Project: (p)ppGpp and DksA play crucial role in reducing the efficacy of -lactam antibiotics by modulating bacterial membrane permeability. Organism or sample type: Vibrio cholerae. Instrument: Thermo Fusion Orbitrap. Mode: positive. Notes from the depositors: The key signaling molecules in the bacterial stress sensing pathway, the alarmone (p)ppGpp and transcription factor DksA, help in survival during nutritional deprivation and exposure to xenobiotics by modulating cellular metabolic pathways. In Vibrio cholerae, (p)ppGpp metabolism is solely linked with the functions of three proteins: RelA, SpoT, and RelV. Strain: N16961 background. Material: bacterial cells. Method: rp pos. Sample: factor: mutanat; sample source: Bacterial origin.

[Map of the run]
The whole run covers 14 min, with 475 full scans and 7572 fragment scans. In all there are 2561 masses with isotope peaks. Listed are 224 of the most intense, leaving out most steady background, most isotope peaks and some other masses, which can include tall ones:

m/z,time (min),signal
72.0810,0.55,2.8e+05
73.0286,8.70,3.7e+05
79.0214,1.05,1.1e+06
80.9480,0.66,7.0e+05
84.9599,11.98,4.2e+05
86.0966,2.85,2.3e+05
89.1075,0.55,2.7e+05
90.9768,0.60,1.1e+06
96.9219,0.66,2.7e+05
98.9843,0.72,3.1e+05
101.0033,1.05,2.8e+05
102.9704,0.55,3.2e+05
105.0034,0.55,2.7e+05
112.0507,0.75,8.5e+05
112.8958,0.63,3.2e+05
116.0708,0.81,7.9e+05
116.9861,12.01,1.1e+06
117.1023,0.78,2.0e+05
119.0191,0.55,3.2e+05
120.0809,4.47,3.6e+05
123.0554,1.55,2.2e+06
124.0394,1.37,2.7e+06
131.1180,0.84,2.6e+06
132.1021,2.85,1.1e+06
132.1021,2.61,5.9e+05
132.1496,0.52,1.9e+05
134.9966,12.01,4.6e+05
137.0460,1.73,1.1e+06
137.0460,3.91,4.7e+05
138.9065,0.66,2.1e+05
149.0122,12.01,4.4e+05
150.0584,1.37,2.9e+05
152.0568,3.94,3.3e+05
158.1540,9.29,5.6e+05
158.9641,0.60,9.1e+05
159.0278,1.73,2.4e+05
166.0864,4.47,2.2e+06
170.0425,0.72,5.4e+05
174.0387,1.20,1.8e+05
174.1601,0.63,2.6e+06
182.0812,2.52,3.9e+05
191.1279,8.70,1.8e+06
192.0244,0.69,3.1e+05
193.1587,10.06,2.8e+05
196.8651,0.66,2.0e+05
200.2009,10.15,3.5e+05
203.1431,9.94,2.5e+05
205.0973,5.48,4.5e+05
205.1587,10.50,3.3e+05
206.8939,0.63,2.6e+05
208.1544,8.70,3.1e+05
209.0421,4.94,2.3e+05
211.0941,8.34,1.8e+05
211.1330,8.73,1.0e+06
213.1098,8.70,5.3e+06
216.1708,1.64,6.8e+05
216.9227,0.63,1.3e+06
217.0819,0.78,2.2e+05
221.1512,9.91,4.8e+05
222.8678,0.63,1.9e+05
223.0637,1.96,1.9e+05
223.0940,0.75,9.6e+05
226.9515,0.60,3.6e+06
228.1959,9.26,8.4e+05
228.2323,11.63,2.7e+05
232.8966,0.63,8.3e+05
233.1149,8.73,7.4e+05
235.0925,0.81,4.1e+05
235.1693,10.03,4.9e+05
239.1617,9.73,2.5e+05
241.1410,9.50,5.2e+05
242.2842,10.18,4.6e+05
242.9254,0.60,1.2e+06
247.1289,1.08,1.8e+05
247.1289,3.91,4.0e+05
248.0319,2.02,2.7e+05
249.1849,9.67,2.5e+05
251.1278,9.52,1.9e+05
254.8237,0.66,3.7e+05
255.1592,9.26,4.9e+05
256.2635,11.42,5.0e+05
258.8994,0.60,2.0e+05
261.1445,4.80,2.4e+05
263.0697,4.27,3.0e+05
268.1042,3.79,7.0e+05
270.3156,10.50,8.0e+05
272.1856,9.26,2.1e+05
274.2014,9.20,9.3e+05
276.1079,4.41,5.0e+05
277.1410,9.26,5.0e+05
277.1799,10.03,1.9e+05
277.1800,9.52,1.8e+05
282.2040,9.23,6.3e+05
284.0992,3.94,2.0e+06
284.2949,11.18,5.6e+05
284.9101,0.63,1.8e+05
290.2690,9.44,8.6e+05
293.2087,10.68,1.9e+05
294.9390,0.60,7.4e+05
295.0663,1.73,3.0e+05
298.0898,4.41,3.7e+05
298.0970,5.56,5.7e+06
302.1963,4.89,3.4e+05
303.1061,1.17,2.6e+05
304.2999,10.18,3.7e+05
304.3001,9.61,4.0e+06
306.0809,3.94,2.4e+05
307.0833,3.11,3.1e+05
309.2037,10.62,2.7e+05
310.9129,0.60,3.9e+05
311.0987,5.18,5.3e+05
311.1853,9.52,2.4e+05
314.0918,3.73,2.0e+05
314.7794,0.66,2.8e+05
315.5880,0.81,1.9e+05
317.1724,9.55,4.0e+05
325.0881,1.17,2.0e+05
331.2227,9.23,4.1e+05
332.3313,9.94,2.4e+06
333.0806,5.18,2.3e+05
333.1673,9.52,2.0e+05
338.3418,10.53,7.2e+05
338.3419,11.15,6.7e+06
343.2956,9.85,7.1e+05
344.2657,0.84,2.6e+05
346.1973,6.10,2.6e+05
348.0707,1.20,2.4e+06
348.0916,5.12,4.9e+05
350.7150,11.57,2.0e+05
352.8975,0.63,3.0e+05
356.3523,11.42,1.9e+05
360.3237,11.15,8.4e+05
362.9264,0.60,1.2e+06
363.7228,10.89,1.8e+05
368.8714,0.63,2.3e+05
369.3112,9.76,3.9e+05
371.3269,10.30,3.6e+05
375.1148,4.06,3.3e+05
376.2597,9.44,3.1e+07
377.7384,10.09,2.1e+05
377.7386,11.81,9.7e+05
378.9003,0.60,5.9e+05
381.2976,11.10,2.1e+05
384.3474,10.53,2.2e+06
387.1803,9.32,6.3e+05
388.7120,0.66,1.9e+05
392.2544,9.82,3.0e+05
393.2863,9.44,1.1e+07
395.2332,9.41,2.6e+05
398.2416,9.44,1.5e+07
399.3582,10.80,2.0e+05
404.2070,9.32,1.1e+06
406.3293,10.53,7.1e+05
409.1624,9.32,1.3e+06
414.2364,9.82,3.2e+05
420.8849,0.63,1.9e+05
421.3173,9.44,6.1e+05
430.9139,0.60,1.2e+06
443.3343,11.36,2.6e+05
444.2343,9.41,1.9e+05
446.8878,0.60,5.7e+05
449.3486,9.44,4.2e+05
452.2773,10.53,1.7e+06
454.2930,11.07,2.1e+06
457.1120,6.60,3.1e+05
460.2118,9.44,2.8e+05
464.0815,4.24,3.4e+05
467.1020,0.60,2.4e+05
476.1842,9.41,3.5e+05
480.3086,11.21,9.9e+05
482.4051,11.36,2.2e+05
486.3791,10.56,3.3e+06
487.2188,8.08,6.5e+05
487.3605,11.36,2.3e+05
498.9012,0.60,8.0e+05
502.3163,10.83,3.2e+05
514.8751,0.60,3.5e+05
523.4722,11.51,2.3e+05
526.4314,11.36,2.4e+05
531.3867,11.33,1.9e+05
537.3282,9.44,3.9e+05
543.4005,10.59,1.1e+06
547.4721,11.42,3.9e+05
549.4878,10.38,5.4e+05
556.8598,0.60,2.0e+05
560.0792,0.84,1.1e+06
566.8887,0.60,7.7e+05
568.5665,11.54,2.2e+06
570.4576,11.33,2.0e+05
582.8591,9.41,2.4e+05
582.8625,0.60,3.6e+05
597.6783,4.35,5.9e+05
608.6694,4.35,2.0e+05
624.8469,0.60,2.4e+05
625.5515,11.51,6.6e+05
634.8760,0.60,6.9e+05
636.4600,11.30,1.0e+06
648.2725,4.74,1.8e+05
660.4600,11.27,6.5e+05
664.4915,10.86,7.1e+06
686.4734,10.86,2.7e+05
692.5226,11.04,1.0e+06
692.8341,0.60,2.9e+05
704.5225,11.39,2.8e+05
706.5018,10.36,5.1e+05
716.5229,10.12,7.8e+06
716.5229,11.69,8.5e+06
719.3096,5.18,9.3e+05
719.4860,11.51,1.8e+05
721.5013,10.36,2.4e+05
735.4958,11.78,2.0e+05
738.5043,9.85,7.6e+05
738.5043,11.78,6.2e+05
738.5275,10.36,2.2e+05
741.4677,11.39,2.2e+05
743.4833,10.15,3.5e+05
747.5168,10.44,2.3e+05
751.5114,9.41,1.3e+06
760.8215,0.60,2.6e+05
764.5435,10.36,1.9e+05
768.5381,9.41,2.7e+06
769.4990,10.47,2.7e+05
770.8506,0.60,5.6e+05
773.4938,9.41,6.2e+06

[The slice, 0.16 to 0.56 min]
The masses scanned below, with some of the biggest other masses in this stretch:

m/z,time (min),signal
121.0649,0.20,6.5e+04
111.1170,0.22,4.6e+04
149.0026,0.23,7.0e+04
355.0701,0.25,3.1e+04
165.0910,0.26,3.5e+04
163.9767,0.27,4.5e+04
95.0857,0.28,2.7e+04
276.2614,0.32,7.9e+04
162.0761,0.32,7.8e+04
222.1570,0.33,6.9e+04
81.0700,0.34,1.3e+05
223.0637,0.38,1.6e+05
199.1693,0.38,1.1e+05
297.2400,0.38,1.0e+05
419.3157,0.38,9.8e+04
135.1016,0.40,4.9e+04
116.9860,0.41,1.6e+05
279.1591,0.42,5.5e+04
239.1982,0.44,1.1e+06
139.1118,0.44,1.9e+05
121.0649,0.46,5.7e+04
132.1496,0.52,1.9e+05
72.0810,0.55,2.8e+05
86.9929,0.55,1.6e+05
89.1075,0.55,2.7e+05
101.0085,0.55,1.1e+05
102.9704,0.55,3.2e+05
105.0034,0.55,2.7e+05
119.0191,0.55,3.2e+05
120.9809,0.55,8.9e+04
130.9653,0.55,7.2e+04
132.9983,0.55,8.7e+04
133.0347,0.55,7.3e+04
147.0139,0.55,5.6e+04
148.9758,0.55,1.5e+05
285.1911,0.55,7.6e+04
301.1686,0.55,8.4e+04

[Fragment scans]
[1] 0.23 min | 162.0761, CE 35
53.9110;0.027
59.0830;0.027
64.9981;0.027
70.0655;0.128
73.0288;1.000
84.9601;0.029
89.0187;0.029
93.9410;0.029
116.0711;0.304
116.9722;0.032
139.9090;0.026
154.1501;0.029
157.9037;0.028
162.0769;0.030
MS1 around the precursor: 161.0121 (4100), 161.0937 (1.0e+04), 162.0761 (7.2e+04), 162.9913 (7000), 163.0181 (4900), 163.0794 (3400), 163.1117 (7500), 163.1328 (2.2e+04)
Ion formula probably C6H12NO4+. The call may need more than this one scan. Confidence 0.84.
Peak formulas, by exact mass: 70.0655 C4H8N+ | 73.0288 C3H5O2+ | 116.0711 C5H10NO2+ | 162.0769 C6H12NO4+ precursor

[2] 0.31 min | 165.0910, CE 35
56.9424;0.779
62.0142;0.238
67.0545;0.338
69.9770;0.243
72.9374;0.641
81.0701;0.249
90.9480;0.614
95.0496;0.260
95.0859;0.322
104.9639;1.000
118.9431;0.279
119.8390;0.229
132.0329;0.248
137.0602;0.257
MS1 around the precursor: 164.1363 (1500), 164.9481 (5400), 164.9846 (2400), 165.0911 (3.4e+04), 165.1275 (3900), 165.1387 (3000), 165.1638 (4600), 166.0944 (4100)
Ion formula probably C10H13O2+. Much of the strong signal is not assigned to this ion.

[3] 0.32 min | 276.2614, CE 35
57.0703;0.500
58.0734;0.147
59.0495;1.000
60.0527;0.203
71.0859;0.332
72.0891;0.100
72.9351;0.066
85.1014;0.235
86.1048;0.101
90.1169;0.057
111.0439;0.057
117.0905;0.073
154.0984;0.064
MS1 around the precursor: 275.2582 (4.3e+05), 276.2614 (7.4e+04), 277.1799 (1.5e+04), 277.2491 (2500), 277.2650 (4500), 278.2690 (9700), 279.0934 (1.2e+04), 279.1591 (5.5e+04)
C16H35O3+; most likely C16H34O3 as [M+H]+. No structure assigned. The selected precursor is its M+1 isotope peak. Confidence 0.92.

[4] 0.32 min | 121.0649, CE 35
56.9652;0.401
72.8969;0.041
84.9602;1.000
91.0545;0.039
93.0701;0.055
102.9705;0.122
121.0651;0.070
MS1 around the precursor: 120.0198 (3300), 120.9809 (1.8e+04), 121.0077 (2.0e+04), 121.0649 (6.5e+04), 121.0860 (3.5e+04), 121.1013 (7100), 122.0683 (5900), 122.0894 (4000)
Ion formula C8H9O+; adduct and structure open. May be an in-source fragment. Much of the strong signal is not assigned to this ion. The spectrum may be mixed.

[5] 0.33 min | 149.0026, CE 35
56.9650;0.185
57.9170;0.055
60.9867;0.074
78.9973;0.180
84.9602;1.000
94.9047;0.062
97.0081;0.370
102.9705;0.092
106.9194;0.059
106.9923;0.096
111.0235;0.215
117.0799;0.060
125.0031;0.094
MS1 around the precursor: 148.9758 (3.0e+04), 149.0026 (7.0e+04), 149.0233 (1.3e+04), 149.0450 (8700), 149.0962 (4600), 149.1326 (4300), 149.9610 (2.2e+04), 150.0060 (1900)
Likely calcium adduct ion: CaC5H5N2O+. Confidence 0.70.

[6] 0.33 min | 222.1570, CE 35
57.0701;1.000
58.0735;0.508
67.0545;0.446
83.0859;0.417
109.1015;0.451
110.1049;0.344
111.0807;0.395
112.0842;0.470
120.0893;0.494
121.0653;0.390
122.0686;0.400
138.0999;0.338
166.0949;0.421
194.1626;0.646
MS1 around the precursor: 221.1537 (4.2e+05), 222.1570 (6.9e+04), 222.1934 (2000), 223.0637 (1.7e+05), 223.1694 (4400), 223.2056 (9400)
Ion formula C14H21O2+; adduct and structure open. The selected precursor is its M+1 isotope peak.

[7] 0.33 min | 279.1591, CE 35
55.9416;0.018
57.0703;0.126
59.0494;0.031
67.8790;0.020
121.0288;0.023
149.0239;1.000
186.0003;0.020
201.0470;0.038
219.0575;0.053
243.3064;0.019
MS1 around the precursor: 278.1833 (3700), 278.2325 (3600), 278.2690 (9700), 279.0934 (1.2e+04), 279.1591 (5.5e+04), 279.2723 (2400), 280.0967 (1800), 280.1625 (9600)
[M+H]+ of C16H22O4; probably Dibutyl phthalate, CCCCOC(=O)c1ccccc1C(=O)OCCCC or a near isomer. Confidence 0.82.
Peak formulas, by exact mass: 57.0703 C4H9+ | 149.0239 C8H5O3+

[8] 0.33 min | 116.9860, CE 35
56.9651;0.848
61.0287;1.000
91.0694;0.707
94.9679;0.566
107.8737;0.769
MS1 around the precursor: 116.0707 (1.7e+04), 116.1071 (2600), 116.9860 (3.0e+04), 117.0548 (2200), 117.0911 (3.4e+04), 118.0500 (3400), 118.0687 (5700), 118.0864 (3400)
Likely inorganic or metal-containing ion. This scan alone may not settle the call. Confidence 0.78. The spectrum may be mixed.

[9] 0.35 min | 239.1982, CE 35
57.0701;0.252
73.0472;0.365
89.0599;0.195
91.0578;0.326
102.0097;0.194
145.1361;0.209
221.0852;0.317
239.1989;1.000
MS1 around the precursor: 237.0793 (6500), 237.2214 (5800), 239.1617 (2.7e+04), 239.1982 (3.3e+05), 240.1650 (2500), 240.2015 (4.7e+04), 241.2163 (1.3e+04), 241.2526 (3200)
Likely siloxane background ion. Confidence 0.95.

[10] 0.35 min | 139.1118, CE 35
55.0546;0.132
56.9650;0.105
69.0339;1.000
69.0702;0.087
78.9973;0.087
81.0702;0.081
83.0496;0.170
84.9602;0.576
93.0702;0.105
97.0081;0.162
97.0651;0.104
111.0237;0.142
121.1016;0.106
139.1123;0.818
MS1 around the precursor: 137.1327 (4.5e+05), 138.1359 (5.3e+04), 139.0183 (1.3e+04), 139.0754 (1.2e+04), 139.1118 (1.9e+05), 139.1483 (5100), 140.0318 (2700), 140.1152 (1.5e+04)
C9H15O+; most likely C9H14O as [M+H]+. No structure assigned. Confidence 0.84. Likely class: Organooxygen compounds.
Structure candidates for C9H14O [M+H]+, most likely first: Isophorone, CC1=CC(=O)CC(C)(C)C1: 0.49 | 3,4,5-trimethylcyclohex-2-en-1-one, CC1=CC(=O)CC(C)C1C: 0.09 | 3,5-dimethylcyclohept-2-en-1-one, CC1=CC(=O)CCC(C)C1: 0.05 | 5-ethyl-3-methylcyclohex-2-en-1-one, CCC1CC(=O)C=C(C)C1: 0.05 | not listed: 0.32
Peak formulas, by exact mass: 55.0546 C4H7+ | 69.0339 C4H5O+ | 69.0702 C5H9+ | 81.0702 C6H9+ | 83.0496 C5H7O+ | 93.0702 C7H9+ | 97.0651 C6H9O+ | 121.1016 C9H13+ | 139.1123 C9H15O+ precursor

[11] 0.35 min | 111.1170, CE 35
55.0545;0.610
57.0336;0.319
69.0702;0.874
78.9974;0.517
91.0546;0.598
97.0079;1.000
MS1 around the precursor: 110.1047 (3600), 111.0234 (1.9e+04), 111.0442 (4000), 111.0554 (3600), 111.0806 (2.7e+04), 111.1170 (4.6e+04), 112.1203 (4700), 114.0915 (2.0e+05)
Ion formula C8H15+; adduct and structure open. The spectrum may be mixed.

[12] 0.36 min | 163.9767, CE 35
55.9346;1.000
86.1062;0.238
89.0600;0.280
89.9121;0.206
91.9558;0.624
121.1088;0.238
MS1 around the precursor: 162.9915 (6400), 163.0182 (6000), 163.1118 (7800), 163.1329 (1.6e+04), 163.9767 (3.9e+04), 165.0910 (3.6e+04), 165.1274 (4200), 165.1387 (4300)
Likely inorganic or metal-containing ion. Confidence 0.80.

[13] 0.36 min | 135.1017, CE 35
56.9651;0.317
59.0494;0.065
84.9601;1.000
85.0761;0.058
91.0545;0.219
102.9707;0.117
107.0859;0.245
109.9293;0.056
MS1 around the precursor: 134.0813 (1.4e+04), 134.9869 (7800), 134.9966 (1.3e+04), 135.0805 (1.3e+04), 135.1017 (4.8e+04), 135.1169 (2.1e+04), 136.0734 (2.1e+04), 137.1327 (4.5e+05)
Ion formula probably C6H15O3+. Much of the strong signal is not assigned to this ion. The spectrum may be mixed.

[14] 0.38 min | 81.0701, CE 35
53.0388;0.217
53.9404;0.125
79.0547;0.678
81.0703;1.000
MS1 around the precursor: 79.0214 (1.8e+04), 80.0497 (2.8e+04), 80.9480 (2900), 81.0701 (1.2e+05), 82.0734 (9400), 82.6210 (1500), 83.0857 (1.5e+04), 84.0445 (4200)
Ion formula probably C6H9+.

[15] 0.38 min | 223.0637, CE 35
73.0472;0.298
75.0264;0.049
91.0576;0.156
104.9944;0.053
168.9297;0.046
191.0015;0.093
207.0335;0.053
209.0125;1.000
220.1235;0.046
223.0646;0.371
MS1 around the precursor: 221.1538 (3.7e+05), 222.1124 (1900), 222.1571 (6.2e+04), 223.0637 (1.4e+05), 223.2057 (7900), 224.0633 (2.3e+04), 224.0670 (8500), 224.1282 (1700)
Likely metal adduct ion. Confidence 0.55.

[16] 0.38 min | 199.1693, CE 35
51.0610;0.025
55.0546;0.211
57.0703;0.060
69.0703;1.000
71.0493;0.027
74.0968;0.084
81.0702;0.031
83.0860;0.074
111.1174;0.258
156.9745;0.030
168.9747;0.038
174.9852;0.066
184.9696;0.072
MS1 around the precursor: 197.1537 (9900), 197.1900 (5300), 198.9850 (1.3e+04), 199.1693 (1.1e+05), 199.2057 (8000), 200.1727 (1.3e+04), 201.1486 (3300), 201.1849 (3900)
C12H23O2+; most likely C12H22O2 as [M+H]+. No structure assigned. Confidence 0.87.
Peak formulas, by exact mass: 55.0546 C4H7+ | 57.0703 C4H9+ | 69.0703 C5H9+ | 83.0860 C6H11+ | 111.1174 C8H15+

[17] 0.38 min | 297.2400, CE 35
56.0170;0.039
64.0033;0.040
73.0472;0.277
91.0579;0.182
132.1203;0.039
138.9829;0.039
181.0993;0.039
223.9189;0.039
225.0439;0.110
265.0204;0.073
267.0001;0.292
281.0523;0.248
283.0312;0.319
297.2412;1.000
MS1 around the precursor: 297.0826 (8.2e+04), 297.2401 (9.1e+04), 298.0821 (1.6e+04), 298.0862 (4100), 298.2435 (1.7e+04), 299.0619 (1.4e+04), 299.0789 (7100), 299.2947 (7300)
Ion formula C16H34NaO3+; adduct and structure open. This ion alone may not settle the call. Much of the strong signal is not assigned to this ion.

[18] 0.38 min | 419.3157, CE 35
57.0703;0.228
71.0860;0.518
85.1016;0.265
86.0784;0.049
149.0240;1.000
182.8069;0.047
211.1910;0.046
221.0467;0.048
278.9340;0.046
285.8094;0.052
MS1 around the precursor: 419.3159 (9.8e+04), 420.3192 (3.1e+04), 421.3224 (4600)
Tentative formulas, best first: C26H43O4+ 0.85. Top candidate: [M+H]+ of C26H42O4. If C26H43O4+: fragments: 149.0240 C8H5O3+, 85.1016 C6H13+, 71.0860 C5H11+, 57.0703 C4H9+. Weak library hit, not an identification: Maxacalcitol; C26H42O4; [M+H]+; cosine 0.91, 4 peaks.

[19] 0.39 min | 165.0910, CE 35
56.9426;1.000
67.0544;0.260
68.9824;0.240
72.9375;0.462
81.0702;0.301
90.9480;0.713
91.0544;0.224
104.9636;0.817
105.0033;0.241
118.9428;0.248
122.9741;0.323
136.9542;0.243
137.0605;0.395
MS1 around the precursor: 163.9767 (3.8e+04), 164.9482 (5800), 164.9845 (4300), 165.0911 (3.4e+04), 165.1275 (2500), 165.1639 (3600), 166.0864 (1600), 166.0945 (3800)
Ion formula probably C10H13O2+. Much of the strong signal is not assigned to this ion.

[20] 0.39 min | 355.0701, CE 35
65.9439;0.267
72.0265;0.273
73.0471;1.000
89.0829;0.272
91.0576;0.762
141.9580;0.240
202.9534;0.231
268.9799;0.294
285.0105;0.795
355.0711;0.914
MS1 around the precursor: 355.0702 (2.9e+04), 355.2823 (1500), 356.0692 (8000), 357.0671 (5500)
Likely siloxane background ion. Confidence 0.95.

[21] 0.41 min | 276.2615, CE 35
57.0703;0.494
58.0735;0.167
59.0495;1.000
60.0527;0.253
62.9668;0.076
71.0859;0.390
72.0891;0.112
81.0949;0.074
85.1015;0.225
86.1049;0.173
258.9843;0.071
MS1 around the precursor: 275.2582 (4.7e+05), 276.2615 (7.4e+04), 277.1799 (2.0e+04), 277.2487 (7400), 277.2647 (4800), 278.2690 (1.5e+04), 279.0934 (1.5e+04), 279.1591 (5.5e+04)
C16H35O3+; most likely C16H34O3 as [M+H]+. No structure assigned. The selected precursor is its M+1 isotope peak. Confidence 0.92.

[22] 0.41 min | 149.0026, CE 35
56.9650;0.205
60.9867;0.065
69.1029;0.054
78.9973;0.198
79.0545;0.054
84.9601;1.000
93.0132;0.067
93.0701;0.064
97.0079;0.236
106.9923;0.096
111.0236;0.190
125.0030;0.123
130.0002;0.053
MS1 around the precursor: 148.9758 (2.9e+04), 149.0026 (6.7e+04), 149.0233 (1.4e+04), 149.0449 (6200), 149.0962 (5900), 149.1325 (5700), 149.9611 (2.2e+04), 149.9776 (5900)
Likely calcium adduct ion: CaC5H5N2O+. Confidence 0.70.

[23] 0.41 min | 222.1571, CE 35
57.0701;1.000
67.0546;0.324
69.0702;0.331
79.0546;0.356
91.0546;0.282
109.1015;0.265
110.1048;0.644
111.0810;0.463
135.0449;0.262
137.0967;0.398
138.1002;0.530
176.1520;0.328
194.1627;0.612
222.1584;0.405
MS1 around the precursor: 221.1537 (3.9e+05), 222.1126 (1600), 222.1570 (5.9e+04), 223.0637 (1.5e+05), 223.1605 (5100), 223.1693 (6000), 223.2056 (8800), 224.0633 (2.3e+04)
Tentatively 2,6-Di-tert-butyl-1,4-benzoquinone, CC(C)(C)C1=CC(=O)C=C(C(C)(C)C)C1=O (C14H20O2, [M+H]+). The selected precursor is its M+1 isotope peak. Confidence 0.58.

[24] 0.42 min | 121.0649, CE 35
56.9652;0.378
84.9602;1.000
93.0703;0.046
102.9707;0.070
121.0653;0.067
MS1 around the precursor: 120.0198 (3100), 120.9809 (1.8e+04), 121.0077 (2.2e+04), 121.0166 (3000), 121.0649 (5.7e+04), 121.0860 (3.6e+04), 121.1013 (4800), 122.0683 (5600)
Ion formula probably C8H9O+. The call may need more than this one scan. Much of the strong signal is not assigned to this ion. The spectrum may be mixed.

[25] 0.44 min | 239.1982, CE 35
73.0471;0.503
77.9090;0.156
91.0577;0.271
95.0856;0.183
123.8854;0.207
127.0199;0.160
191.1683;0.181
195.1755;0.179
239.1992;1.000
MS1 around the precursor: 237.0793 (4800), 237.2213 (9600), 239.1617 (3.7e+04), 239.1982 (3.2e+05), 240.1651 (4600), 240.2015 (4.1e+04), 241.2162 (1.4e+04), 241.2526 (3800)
Likely siloxane background ion. This scan alone may not settle the call. Confidence 0.93.

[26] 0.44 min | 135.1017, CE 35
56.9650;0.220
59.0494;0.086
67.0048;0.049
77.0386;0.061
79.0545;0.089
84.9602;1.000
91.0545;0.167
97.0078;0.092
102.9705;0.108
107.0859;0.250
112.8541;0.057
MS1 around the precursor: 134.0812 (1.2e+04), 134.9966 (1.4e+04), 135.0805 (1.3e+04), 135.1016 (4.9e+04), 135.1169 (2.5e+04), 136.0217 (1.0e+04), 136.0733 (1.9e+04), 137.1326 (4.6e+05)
Ion formula probably C6H15O3+. Much of the strong signal is not assigned to this ion. The spectrum may be mixed.

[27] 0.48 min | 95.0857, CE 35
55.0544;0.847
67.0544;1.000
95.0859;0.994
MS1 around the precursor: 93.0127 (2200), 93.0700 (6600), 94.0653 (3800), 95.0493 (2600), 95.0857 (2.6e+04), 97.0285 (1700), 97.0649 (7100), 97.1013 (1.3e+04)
Ion formula C7H11+; adduct and structure open. May be an in-source fragment. Confidence 0.92.
Peak formulas, by exact mass: 55.0544 C4H7+ | 67.0544 C5H7+ | 95.0859 C7H11+ precursor

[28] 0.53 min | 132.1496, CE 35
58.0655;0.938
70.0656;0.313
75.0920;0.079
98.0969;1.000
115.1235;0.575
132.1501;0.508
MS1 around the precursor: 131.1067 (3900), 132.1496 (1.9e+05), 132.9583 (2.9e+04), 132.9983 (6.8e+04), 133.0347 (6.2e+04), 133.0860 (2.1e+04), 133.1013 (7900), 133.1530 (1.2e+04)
[M+H]+, C6H17N3, NCCCNCCCN, Bis(3-aminopropyl)amine [level 2].
Peak formulas, by exact mass: 58.0655 C3H8N+ | 70.0656 C4H8N+ | 75.0920 C3H11N2+ | 115.1235 C6H15N2+ | 132.1501 C6H18N3+ precursor

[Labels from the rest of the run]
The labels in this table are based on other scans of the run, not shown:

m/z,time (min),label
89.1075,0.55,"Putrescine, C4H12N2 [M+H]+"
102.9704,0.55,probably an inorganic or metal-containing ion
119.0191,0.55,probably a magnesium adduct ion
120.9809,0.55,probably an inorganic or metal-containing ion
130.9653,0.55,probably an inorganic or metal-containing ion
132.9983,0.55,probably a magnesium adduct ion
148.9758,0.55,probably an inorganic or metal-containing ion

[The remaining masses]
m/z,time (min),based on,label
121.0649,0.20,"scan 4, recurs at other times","probably C8H9O+ (the spectrum may be mixed) (perhaps background, or a peak's tail)"
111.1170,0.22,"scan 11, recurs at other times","probably C8H15+ (the spectrum may be mixed) (perhaps background, or a peak's tail)"
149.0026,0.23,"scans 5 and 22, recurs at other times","probably a calcium adduct ion (perhaps background, or a peak's tail)"
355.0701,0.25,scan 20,probably a siloxane background ion
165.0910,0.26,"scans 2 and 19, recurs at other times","tentatively C10H13O2+ (the spectrum may be mixed) (perhaps background, or a peak's tail)"
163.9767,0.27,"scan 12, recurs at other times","probably an inorganic or metal-containing ion (perhaps background, or a peak's tail)"
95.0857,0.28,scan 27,probably C7H11+
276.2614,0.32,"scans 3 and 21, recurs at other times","perhaps an isotope peak of C16H35O3+ (perhaps background, or a peak's tail)"
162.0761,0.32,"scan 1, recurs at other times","tentatively C6H12NO4+ (perhaps background, or a peak's tail)"
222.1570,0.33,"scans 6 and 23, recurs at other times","perhaps an isotope peak of C14H21O2+ (perhaps background, or a peak's tail)"
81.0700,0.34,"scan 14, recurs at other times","tentatively C6H9+ (perhaps background, or a peak's tail)"
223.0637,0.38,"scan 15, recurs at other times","probably a metal adduct ion (perhaps background, or a peak's tail)"
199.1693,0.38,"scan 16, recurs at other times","probably C12H22O2 [M+H]+ (perhaps background, or a peak's tail)"
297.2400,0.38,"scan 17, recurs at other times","probably C16H34NaO3+ (the spectrum may be mixed) (perhaps background, or a peak's tail)"
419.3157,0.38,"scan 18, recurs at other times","unknown (perhaps background, or a peak's tail)"
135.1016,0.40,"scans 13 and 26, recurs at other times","tentatively C6H15O3+ (the spectrum may be mixed) (perhaps background, or a peak's tail)"
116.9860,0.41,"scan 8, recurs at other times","probably an inorganic or metal-containing ion (perhaps background, or a peak's tail)"
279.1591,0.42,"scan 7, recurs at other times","likely Dibutyl phthalate or an isomer, C16H22O4 [M+H]+, usually a lab contaminant (perhaps background, or a peak's tail)"
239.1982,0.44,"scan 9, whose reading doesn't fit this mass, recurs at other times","unknown (perhaps background, or a peak's tail)"
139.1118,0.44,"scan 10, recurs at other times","probably C9H14O [M+H]+ (perhaps background, or a peak's tail)"
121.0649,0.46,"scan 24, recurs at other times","tentatively C8H9O+ (the spectrum may be mixed) (perhaps background, or a peak's tail)"
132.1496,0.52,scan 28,"putatively Bis(3-aminopropyl)amine, C6H17N3 [M+H]+, usually a lab contaminant"
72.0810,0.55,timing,probably [M+H-NH3]+ of the molecule that gives 89.1075 (Putrescine)
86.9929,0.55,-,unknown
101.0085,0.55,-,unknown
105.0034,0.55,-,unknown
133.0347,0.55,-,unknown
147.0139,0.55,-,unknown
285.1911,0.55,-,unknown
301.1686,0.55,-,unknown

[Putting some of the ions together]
- At 0.55 min, 2 masses probably come from one molecule, Putrescine (C4H12N2): 89.1075 [M+H]+ and 72.0810 [M+H-NH3]+.